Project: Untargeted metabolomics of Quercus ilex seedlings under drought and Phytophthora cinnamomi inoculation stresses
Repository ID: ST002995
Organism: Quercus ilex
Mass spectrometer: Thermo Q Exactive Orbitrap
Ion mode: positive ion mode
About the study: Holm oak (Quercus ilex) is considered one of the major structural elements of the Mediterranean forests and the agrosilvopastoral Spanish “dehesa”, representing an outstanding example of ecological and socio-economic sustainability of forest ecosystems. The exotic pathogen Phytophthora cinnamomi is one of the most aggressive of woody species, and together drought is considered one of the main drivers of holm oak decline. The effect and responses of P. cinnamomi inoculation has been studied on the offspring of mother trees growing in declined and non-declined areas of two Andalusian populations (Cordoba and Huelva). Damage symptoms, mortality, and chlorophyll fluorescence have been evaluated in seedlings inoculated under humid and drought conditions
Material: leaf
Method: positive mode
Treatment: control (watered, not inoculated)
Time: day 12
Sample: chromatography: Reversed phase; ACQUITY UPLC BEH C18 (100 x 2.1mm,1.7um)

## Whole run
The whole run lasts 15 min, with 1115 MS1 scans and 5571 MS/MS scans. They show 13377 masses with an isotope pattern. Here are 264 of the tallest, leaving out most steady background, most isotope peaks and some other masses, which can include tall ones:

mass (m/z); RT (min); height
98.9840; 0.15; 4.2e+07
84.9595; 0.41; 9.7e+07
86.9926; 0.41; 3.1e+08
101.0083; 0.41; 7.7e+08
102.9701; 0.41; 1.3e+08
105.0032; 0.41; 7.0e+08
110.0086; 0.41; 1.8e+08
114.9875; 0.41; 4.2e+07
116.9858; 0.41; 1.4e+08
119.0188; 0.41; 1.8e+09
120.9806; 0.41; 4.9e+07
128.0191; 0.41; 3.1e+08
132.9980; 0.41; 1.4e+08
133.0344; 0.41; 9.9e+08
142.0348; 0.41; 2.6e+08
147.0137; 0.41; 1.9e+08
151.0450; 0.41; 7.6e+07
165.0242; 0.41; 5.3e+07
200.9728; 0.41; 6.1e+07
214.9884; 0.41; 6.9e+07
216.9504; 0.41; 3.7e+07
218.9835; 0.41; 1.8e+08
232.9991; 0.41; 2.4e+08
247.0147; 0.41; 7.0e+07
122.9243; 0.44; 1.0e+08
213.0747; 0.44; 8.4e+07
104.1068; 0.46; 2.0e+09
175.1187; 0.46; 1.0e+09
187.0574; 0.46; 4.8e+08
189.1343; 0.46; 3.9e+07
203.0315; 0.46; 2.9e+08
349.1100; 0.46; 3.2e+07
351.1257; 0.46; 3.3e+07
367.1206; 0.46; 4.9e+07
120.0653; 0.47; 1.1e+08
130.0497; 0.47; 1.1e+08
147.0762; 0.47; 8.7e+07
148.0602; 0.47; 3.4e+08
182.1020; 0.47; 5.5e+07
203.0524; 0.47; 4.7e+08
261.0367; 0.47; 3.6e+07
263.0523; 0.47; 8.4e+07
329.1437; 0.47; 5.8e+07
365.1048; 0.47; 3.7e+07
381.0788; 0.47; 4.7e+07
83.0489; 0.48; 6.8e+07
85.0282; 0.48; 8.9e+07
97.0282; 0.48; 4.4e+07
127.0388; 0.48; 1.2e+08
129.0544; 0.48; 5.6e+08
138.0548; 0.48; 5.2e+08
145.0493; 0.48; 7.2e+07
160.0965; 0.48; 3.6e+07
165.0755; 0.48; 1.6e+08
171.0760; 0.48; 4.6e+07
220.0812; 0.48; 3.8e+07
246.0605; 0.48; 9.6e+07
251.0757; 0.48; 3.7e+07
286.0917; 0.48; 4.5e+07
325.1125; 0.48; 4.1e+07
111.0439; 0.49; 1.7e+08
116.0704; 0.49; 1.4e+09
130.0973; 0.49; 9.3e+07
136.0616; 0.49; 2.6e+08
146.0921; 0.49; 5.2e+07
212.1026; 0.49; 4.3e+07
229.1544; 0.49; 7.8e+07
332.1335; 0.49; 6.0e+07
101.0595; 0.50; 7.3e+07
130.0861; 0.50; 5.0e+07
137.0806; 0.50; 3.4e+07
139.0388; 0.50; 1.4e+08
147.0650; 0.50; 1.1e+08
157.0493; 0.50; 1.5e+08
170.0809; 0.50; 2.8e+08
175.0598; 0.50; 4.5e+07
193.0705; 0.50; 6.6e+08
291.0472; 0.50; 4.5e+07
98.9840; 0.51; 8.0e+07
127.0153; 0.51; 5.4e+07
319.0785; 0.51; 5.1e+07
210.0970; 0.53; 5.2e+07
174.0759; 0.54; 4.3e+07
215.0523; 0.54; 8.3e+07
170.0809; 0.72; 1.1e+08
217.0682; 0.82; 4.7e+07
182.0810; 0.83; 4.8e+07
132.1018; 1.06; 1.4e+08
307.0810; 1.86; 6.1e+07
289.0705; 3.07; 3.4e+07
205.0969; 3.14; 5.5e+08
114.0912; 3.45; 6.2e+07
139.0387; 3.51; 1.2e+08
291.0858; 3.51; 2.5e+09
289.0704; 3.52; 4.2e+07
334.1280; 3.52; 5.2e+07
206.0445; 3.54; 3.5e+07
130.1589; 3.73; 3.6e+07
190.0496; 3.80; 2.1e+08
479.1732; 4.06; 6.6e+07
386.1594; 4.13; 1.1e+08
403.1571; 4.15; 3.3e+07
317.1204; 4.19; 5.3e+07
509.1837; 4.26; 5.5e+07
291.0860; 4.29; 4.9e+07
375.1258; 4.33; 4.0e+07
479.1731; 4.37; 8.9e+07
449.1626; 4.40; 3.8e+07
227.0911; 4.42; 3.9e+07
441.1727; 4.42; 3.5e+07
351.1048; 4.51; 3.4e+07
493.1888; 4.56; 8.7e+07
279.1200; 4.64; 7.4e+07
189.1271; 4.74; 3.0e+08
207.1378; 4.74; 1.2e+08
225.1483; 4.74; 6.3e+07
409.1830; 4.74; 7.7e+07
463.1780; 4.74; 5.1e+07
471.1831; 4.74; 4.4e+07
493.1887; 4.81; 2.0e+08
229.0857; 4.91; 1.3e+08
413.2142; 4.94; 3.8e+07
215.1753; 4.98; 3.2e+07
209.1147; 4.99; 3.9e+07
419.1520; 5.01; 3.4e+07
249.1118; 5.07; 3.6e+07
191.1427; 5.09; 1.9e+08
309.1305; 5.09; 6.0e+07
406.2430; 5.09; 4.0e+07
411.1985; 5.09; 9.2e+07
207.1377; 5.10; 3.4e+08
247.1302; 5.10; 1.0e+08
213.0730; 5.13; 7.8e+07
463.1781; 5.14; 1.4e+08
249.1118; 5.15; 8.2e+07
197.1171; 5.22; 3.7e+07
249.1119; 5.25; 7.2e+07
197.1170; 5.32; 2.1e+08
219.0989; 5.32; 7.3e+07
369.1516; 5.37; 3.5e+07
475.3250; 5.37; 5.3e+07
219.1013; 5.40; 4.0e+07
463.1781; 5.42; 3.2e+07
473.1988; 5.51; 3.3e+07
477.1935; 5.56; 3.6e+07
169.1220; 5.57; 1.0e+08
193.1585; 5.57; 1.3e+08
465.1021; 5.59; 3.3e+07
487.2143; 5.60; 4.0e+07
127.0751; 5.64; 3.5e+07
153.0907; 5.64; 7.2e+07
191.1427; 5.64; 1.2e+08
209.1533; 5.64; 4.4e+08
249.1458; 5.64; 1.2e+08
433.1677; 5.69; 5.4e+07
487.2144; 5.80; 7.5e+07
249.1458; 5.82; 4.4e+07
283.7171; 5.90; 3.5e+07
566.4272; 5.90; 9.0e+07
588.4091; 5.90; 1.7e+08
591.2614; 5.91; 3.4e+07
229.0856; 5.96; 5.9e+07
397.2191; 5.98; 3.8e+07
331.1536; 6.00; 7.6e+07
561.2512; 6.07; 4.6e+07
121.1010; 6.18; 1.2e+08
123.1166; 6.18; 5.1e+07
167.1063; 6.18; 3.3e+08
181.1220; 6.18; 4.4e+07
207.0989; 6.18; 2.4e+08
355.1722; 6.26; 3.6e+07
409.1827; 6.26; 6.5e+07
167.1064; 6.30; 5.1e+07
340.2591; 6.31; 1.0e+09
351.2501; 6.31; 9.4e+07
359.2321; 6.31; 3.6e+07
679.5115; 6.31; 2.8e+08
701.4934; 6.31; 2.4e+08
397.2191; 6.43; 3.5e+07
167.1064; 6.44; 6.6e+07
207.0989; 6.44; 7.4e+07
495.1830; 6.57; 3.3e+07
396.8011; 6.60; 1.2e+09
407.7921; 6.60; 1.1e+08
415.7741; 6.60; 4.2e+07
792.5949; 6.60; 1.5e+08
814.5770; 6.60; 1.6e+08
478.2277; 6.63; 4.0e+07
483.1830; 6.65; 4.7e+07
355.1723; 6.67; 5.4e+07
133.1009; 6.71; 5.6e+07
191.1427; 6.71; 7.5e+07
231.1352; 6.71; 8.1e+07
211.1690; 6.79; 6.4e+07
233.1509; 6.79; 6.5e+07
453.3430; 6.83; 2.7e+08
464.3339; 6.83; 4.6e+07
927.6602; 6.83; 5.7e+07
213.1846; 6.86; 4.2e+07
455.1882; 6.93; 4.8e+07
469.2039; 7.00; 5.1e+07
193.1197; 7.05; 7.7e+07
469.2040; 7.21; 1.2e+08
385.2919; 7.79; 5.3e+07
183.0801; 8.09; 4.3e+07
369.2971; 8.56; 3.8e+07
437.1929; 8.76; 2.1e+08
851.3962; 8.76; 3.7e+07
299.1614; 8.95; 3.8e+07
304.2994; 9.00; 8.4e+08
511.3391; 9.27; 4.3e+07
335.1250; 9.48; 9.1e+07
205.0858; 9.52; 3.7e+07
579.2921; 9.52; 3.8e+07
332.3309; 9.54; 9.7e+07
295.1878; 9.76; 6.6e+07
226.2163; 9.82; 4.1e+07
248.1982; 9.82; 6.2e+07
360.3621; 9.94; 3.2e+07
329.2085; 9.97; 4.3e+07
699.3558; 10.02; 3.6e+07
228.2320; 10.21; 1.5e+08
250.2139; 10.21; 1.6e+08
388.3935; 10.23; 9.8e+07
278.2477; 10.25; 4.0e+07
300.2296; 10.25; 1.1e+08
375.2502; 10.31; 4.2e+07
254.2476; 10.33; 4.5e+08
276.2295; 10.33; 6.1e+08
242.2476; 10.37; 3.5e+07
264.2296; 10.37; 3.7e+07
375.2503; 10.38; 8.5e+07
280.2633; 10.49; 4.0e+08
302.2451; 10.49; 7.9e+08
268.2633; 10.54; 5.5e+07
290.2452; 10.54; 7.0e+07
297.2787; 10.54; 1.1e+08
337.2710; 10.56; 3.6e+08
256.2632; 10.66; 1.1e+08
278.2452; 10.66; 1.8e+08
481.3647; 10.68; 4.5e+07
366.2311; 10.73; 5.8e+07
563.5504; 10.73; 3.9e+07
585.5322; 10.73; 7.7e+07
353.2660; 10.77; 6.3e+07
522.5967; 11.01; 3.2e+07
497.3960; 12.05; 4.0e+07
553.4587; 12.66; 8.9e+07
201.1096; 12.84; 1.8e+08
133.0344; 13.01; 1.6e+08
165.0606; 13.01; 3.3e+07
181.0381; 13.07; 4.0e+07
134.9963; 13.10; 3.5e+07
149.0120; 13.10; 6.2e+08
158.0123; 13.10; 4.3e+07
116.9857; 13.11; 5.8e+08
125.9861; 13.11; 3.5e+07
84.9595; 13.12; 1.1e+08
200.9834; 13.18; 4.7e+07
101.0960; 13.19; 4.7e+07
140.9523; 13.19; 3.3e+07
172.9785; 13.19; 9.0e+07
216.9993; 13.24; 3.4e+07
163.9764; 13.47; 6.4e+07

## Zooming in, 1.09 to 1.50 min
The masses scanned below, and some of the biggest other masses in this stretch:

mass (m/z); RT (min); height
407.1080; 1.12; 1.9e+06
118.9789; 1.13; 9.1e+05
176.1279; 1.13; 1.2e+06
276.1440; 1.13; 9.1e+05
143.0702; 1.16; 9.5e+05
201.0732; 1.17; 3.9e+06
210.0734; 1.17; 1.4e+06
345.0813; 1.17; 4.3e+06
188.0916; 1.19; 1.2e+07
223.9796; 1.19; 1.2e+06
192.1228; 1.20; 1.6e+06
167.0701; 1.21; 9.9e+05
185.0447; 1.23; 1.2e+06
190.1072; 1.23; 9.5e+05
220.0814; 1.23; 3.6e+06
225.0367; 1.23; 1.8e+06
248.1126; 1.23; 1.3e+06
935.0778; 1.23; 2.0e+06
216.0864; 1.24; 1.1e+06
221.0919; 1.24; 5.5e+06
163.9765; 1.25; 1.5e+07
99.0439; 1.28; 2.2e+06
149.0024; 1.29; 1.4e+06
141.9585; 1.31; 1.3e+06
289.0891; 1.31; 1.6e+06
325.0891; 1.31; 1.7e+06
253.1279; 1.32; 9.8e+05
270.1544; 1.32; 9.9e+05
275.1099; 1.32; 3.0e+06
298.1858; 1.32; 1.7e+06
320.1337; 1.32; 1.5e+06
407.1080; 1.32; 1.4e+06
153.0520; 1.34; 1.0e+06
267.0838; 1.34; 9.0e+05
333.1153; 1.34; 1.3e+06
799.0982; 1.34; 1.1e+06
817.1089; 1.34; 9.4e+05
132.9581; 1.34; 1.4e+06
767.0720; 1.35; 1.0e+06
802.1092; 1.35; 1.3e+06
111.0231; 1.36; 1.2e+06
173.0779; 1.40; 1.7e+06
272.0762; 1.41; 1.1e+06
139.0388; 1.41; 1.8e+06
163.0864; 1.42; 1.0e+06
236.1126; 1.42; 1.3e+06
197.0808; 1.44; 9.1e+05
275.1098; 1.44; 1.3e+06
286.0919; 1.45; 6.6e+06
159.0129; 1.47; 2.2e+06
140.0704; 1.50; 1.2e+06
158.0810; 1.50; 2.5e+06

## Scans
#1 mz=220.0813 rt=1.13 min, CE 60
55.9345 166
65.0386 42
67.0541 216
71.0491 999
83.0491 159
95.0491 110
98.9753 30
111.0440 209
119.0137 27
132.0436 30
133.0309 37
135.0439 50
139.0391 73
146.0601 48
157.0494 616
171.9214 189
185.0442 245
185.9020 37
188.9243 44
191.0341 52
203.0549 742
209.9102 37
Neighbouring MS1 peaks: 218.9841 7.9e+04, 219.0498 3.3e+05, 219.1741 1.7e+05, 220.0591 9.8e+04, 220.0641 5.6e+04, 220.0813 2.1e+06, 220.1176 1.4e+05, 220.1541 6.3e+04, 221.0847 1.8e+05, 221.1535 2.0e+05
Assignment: Ion C8H14NO6+, likely [M+NH4]+ of C8H10O6; structure open.
Assigned peaks: m/z 203.0549 C8H11O6+; m/z 185.0442 C8H9O5+; m/z 157.0494 C7H9O4+; m/z 139.0391 C7H7O3+; m/z 111.0440 C6H7O2+; m/z 95.0491 C6H7O+; m/z 83.0491 C5H7O+; m/z 71.0491 C4H7O+; m/z 67.0541 C5H7+; m/z 65.0386 C5H5+

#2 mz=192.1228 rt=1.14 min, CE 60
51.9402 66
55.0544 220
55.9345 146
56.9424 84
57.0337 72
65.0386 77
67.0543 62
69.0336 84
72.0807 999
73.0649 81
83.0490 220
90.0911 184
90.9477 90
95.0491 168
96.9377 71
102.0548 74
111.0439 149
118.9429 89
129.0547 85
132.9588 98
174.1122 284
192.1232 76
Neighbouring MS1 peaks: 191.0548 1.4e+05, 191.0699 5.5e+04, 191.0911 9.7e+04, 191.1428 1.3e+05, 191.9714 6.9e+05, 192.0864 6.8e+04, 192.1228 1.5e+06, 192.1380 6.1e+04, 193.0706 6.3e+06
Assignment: Composition C8H18NO4+; not identified further.
Assigned peaks: m/z 192.1232 C8H18NO4+ precursor; m/z 174.1122 C8H16NO3+; m/z 129.0547 C6H9O3+; m/z 111.0439 C6H7O2+; m/z 102.0548 C4H8NO2+; m/z 95.0491 C6H7O+; m/z 90.0911 C4H12NO+; m/z 83.0490 C5H7O+; m/z 73.0649 C4H9O+; m/z 72.0807 C4H10N+; m/z 69.0336 C4H5O+; m/z 67.0543 C5H7+; m/z 65.0386 C5H5+; m/z 57.0337 C3H5O+; m/z 55.0544 C4H7+

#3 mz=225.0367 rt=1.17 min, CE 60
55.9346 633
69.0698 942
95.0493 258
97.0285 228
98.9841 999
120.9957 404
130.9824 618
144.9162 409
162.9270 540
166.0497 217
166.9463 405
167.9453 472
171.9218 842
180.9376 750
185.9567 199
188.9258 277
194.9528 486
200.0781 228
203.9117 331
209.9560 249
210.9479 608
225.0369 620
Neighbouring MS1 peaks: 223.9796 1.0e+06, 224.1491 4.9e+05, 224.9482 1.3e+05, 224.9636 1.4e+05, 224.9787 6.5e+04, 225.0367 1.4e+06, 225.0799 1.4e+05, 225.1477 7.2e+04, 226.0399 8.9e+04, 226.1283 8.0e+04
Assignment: Elutes with scan 1, and the two masses fit one molecule, C8H10O6, as [M+NH4]+ there and [M+Na]+ here. So this ion is probably C8H10NaO6+.

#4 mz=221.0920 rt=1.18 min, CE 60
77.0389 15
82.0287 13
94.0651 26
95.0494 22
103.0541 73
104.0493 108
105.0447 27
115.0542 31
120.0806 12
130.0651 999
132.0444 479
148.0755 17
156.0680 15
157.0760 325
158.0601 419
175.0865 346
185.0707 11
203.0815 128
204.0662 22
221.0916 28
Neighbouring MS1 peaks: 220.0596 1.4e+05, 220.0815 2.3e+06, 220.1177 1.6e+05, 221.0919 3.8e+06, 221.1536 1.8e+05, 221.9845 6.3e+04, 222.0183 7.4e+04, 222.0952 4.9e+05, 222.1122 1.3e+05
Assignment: Ion C11H13N2O3+, likely [M+H]+ of C11H12N2O3; structure open. Class: Indoles and derivatives.
Candidates for C11H12N2O3 [M+H]+, with the chance of each: Oxindolylalanine, NC(CC1C(=O)Nc2ccccc21)C(=O)O: 0.39; 2-amino-3-(3-hydroxyindol-3-yl)propanoic acid, NC(CC1(O)C=Nc2ccccc21)C(=O)O: 0.05; 2-(3-amino-2-oxo-3,4-dihydro-1H-quinolin-4-yl)acetic acid, NC1C(=O)Nc2ccccc2C1CC(=O)O: 0.04; NC1CC2(O)C(O)c3ccccc3N2C1=O (in silico): 0.03; something else: 0.49
Assigned peaks: m/z 221.0916 C11H13N2O3+ precursor; m/z 203.0815 C11H11N2O2+; m/z 175.0865 C10H11N2O+; m/z 158.0601 C10H8NO+; m/z 157.0760 C10H9N2+; m/z 132.0444 C8H6NO+; m/z 130.0651 C9H8N+; m/z 104.0493 C7H6N+; m/z 103.0541 C8H7+

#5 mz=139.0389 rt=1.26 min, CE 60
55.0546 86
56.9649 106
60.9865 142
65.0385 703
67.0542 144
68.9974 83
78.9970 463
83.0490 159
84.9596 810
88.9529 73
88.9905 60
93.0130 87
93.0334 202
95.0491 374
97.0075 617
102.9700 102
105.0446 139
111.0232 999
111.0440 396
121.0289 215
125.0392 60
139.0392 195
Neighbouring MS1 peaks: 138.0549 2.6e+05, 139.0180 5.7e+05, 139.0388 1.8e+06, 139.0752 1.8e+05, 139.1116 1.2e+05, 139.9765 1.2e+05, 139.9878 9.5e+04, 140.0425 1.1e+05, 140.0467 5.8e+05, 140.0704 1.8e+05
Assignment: Tentative composition C7H7O3+. Possibly formed in the source. Some main peaks are unassigned, so the spectrum may be mixed.

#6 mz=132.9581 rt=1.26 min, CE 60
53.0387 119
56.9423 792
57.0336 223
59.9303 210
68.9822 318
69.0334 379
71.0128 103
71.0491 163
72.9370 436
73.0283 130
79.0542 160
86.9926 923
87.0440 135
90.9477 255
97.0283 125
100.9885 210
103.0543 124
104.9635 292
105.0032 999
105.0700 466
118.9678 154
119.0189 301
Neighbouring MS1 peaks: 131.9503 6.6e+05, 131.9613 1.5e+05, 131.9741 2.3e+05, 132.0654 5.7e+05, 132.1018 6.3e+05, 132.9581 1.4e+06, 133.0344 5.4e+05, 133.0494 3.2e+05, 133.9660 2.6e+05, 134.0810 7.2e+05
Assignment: Probably not a sample metabolite as such: iron adduct ion, FeC2H5O3+. A better scan would help confirm this. The spectrum may be mixed.

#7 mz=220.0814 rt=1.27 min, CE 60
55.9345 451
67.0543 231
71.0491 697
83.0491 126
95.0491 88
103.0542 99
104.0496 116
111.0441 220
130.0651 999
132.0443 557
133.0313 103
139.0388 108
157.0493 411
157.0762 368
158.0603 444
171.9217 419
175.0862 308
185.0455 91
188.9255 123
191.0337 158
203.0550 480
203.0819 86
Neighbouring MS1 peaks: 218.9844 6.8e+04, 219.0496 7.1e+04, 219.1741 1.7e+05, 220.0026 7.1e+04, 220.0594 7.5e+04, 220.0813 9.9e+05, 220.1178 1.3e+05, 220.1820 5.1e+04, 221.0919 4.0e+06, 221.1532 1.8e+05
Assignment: Ion C8H14NO6+, likely [M+NH4]+ of C8H10O6; structure open.

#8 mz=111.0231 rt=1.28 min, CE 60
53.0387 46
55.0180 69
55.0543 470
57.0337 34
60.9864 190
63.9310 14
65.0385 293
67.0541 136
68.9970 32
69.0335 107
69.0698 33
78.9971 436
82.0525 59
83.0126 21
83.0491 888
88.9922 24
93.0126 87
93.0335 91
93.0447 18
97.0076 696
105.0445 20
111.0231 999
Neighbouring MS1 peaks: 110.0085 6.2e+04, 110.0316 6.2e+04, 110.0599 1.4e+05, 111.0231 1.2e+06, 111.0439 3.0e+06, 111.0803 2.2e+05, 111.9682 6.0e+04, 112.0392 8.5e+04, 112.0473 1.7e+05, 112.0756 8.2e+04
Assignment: Losses from the precursor: CH4O to 78.9971. No formula scored well. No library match. The spectrum may be mixed.

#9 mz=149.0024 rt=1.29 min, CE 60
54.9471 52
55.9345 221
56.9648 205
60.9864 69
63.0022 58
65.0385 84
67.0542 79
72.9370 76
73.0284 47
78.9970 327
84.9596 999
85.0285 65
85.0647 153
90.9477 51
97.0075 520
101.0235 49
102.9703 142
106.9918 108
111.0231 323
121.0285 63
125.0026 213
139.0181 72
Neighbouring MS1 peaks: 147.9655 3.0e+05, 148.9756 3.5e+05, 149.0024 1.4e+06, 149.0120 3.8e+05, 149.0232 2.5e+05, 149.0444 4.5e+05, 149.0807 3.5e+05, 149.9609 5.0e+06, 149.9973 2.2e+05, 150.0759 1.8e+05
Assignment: Probably not a sample metabolite as such: calcium adduct ion, CaC5H5N2O+. A better scan would help confirm this. The spectrum may be mixed.

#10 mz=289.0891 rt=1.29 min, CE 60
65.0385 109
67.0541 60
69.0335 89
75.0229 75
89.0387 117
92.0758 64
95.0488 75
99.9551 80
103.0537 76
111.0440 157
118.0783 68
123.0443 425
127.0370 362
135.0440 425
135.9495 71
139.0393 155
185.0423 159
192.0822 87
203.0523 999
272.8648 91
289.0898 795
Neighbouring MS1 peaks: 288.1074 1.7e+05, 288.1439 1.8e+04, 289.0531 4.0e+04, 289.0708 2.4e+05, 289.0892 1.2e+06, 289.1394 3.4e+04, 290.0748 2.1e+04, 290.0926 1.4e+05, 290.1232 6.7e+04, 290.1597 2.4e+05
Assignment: Ion C10H18NaO8+, likely [M+Na]+ of C10H18O8; structure open.
Candidates for C10H18O8 [M+Na]+, with the chance of each: CC(C)(OC1OC(CO)C(O)C(O)C1O)C(=O)O: 0.46; something else: 0.54
Assigned peaks: m/z 289.0898 C10H18NaO8+ precursor; m/z 203.0523 C6H12NaO6+; m/z 185.0423 C6H10NaO5+; m/z 139.0393 C7H7O3+; m/z 135.0440 C8H7O2+; m/z 127.0370 C4H8NaO3+; m/z 123.0443 C7H7O2+; m/z 111.0440 C6H7O2+; m/z 103.0537 C8H7+; m/z 95.0488 C6H7O+; m/z 89.0387 C7H5+; m/z 69.0335 C4H5O+; m/z 67.0541 C5H7+; m/z 65.0385 C5H5+

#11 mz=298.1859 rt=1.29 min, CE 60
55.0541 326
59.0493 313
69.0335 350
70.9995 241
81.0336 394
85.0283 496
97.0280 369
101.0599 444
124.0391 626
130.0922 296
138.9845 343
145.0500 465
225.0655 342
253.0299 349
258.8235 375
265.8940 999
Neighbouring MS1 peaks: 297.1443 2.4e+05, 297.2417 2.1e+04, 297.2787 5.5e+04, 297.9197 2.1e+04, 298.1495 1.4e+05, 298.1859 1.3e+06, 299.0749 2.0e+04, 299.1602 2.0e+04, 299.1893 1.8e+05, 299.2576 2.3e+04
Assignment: Fragments with one fitting formula: 97.0280 C5H5O2+, 85.0283 C4H5O2+, 81.0336 C5H5O+, 69.0335 C4H5O+, 59.0493 C3H7O+, 55.0541 C4H7+. No formula scored well. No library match.

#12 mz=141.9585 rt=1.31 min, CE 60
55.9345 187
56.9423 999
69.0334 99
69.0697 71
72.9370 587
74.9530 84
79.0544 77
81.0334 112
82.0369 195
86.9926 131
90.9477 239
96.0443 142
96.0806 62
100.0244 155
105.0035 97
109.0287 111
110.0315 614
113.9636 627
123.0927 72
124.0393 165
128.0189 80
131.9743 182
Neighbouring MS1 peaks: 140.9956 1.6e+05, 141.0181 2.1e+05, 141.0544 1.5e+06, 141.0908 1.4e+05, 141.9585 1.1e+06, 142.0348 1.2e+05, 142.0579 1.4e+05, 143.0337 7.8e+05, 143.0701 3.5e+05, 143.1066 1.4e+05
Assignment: Reads as inorganic or metal-containing ion.

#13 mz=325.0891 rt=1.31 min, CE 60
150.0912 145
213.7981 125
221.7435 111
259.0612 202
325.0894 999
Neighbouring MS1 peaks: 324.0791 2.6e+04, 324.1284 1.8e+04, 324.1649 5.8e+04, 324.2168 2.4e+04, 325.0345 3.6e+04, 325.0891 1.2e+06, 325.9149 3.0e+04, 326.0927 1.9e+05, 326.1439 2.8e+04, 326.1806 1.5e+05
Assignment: Composition C13H18NaO8+; not identified further. This ion alone may not settle the call.

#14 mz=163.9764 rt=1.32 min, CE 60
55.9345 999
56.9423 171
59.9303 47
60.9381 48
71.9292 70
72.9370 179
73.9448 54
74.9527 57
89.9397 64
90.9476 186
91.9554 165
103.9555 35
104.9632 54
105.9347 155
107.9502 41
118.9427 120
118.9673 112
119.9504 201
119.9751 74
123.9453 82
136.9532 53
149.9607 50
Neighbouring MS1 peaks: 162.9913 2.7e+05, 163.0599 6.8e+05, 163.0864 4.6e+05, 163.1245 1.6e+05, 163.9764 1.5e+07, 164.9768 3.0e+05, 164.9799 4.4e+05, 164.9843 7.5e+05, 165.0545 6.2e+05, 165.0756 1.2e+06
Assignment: Reads as inorganic or metal-containing ion.

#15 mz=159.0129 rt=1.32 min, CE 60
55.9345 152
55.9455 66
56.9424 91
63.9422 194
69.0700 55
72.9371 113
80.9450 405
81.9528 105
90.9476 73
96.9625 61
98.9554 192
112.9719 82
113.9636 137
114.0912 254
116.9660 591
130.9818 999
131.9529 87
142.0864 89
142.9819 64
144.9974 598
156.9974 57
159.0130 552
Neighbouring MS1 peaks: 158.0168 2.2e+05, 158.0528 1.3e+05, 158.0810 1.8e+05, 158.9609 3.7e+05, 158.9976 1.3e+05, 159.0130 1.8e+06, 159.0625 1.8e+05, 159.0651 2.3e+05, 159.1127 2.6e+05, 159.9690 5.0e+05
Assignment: Reads as inorganic or metal-containing ion.

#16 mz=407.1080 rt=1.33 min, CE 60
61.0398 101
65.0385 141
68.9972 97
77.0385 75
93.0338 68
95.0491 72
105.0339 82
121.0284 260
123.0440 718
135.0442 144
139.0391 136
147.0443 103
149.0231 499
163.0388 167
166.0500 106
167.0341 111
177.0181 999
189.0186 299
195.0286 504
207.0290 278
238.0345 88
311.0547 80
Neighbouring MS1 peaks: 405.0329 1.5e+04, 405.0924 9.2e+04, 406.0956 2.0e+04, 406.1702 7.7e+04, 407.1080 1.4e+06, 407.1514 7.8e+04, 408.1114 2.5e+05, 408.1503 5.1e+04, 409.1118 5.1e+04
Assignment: Formula candidates: C18H19N2O9+ 0.89. Top candidate: [M+H]+ of C18H18N2O9. Assuming C18H19N2O9+: peaks explained: 311.0547 C17H11O6+, 238.0345 C10H8NO6+, 207.0290 C10H7O5+, 195.0286 C9H7O5+, 177.0181 C9H5O4+, 167.0341 C8H7O4+, 166.0500 C8H8NO3+, 163.0388 C9H7O3+, 149.0231 C8H5O3+, 147.0443 C9H7O2+, 139.0391 C7H7O3+, 135.0442 C8H7O2+, 123.0440 C7H7O2+, 121.0284 C7H5O2+, 105.0339 C7H5O+, 95.0491 C6H7O+, 93.0338 C6H5O+, 77.0385 C6H5+, 68.9972 C3HO2+, 65.0385 C5H5+. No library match.

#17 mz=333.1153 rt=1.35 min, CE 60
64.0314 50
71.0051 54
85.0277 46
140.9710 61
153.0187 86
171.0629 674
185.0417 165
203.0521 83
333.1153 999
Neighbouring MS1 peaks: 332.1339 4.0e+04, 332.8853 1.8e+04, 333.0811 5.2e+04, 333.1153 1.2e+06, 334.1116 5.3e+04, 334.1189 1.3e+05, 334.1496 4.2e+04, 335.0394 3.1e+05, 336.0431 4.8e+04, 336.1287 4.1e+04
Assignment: Tentative composition C12H22NaO9+.
Candidates for C12H22O9 [M+Na]+, with the chance of each: CC1OC(C)(OC2OC(CO)C(O)C(O)C2O)C(O)C1O: 0.10; something else: 0.90
Assigned peaks: m/z 333.1153 C12H22NaO9+ precursor; m/z 203.0521 C6H12NaO6+; m/z 185.0417 C6H10NaO5+; m/z 171.0629 C6H12NaO4+; m/z 153.0187 C7H5O4+; m/z 85.0277 C4H5O2+

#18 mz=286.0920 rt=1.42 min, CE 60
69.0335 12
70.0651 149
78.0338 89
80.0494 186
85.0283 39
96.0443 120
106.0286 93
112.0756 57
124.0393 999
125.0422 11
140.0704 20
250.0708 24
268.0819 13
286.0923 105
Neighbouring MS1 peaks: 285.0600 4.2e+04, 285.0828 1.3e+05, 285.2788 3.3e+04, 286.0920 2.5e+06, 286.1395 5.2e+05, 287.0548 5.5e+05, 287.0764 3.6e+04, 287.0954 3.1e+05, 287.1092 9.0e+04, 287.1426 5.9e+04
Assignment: Composition C12H16NO7+; not identified further.
Candidates, with the chance of each: Buchananine, O=C(OCC1OC(O)C(O)C(O)C1O)c1cccnc1 as [M+H]+: 0.25; O=CC(O)C(O)C(O)C(O)COC(=O)c1ccncc1 as [M+H]+: 0.06; O=CC(O)C(O)C(O)C(O)COC(=O)c1cccnc1 as [M+H]+: 0.05; N-Glucosylnicotinate, O=C(O)c1ccc[n+](C2OC(CO)C(O)C(O)C2O)c1 as [M]+: 0.03; something else: 0.61
Assigned peaks: m/z 286.0923 C12H16NO7+ precursor; m/z 124.0393 C6H6NO2+; m/z 112.0756 C6H10NO+; m/z 106.0286 C6H4NO+; m/z 96.0443 C5H6NO+; m/z 80.0494 C5H6N+; m/z 78.0338 C5H4N+; m/z 70.0651 C4H8N+

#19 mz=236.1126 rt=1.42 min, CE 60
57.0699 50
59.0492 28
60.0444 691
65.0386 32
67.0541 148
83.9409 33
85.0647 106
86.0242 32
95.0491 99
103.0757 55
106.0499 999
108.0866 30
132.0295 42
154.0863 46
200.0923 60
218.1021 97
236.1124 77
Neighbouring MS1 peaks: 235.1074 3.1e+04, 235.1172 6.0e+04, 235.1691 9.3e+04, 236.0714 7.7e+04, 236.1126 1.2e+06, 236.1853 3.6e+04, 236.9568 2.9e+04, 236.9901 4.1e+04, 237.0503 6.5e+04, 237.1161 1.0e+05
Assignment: Ion C9H18NO6+, likely [M+H]+ of C9H17NO6; structure open.
Candidates for C9H17NO6 [M+H]+, with the chance of each: CC(C)(CO)C(O)C(=O)NCC(O)C(=O)O (in silico): 0.09; CC(C)(CO)C(O)C(=O)NC(CO)C(=O)O (in silico): 0.03; something else: 0.88
Assigned peaks: m/z 236.1124 C9H18NO6+ precursor; m/z 218.1021 C9H16NO5+; m/z 200.0923 C9H14NO4+; m/z 154.0863 C8H12NO2+; m/z 132.0295 C4H6NO4+; m/z 106.0499 C3H8NO3+; m/z 103.0757 C5H11O2+; m/z 95.0491 C6H7O+; m/z 85.0647 C5H9O+; m/z 67.0541 C5H7+; m/z 60.0444 C2H6NO+; m/z 57.0699 C4H9+

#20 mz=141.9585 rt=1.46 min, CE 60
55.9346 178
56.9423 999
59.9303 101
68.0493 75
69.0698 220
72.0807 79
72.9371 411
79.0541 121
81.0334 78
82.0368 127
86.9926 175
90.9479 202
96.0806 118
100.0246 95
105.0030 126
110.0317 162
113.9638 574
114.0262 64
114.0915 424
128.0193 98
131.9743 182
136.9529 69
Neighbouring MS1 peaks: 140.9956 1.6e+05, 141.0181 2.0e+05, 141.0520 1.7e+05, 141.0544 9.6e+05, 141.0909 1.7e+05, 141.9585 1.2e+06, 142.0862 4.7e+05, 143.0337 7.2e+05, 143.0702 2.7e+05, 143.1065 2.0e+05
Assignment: Reads as inorganic or metal-containing ion. A better scan would help confirm this.

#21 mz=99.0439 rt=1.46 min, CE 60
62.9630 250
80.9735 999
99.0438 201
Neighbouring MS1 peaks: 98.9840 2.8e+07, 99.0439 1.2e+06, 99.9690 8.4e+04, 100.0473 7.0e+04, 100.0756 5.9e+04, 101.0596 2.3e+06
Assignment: Tentative composition C5H7O2+. The spectrum may be mixed.

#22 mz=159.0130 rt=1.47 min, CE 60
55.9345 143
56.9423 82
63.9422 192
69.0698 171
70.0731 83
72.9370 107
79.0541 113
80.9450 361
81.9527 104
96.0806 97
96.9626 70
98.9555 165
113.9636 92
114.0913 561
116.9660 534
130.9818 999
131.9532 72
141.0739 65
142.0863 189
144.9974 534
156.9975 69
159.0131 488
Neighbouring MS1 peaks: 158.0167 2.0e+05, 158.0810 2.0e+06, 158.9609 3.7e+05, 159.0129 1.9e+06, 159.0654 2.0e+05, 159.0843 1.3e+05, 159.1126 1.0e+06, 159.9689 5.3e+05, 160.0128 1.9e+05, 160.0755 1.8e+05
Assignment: Reads as inorganic or metal-containing ion. The spectrum may be mixed.

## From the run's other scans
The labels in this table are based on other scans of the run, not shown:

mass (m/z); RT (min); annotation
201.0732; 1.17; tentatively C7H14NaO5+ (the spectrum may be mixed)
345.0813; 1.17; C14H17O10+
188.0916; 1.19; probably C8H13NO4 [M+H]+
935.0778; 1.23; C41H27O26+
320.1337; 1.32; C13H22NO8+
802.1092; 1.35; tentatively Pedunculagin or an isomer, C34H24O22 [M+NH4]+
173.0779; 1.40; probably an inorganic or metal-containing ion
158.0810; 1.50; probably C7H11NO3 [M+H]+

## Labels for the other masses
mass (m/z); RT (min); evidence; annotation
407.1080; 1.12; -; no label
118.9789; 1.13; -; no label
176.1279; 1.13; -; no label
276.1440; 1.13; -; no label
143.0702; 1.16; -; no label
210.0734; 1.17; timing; probably [M+Na]+ of the molecule that gives 188.0916 (C8H13NO4)
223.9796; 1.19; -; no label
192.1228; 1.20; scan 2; C8H18NO4+
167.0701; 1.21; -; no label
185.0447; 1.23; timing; probably [M+H-H2O]+ of the molecule that gives 220.0814 (C8H10O6)
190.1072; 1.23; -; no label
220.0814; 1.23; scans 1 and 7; probably C8H10O6 [M+NH4]+
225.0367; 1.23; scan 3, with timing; probably [M+Na]+ of the molecule that gives 220.0814 (C8H10O6)
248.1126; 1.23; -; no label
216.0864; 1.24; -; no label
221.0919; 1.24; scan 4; probably C11H12N2O3 [M+H]+
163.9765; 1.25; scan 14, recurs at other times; probably an inorganic or metal-containing ion (perhaps background, or a peak's tail)
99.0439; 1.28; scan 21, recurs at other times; tentatively C5H7O2+ (the spectrum may be mixed) (perhaps background, or a peak's tail)
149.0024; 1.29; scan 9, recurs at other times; probably a calcium adduct ion (perhaps background, or a peak's tail)
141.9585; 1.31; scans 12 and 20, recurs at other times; probably an inorganic or metal-containing ion (perhaps background, or a peak's tail)
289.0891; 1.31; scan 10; probably C10H18O8 [M+Na]+
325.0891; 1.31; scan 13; probably C13H18NaO8+
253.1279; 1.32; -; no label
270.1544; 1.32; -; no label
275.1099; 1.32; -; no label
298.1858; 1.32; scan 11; no label
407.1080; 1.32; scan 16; no label
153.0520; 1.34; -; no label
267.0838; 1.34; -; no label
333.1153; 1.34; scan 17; tentatively C12H22NaO9+
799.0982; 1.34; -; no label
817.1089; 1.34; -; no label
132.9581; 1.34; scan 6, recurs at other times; probably an iron adduct ion (perhaps background, or a peak's tail)
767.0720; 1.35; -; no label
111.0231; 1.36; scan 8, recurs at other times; no label (perhaps background, or a peak's tail)
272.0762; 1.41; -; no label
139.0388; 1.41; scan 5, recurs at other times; tentatively C7H7O3+ (the spectrum may be mixed) (perhaps background, or a peak's tail)
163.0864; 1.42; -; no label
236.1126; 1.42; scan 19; probably C9H17NO6 [M+H]+
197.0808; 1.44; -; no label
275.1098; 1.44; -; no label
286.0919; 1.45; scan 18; C12H16NO7+
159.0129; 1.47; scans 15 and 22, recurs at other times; probably an inorganic or metal-containing ion (perhaps background, or a peak's tail)
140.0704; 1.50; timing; probably [M+H-H2O]+ of the molecule that gives 158.0810 (C7H11NO3)

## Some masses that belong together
- At 1.19 min, 2 masses probably come from one molecule, C8H13NO4: 188.0916 [M+H]+ and 210.0734 [M+Na]+.
- At 1.23 min, 3 masses probably come from one molecule, C8H10O6: 220.0814 [M+NH4]+, 225.0367 [M+Na]+ and 185.0447 [M+H-H2O]+.
- At 1.50 min, 2 masses probably come from one molecule, C7H11NO3: 158.0810 [M+H]+ and 140.0704 [M+H-H2O]+.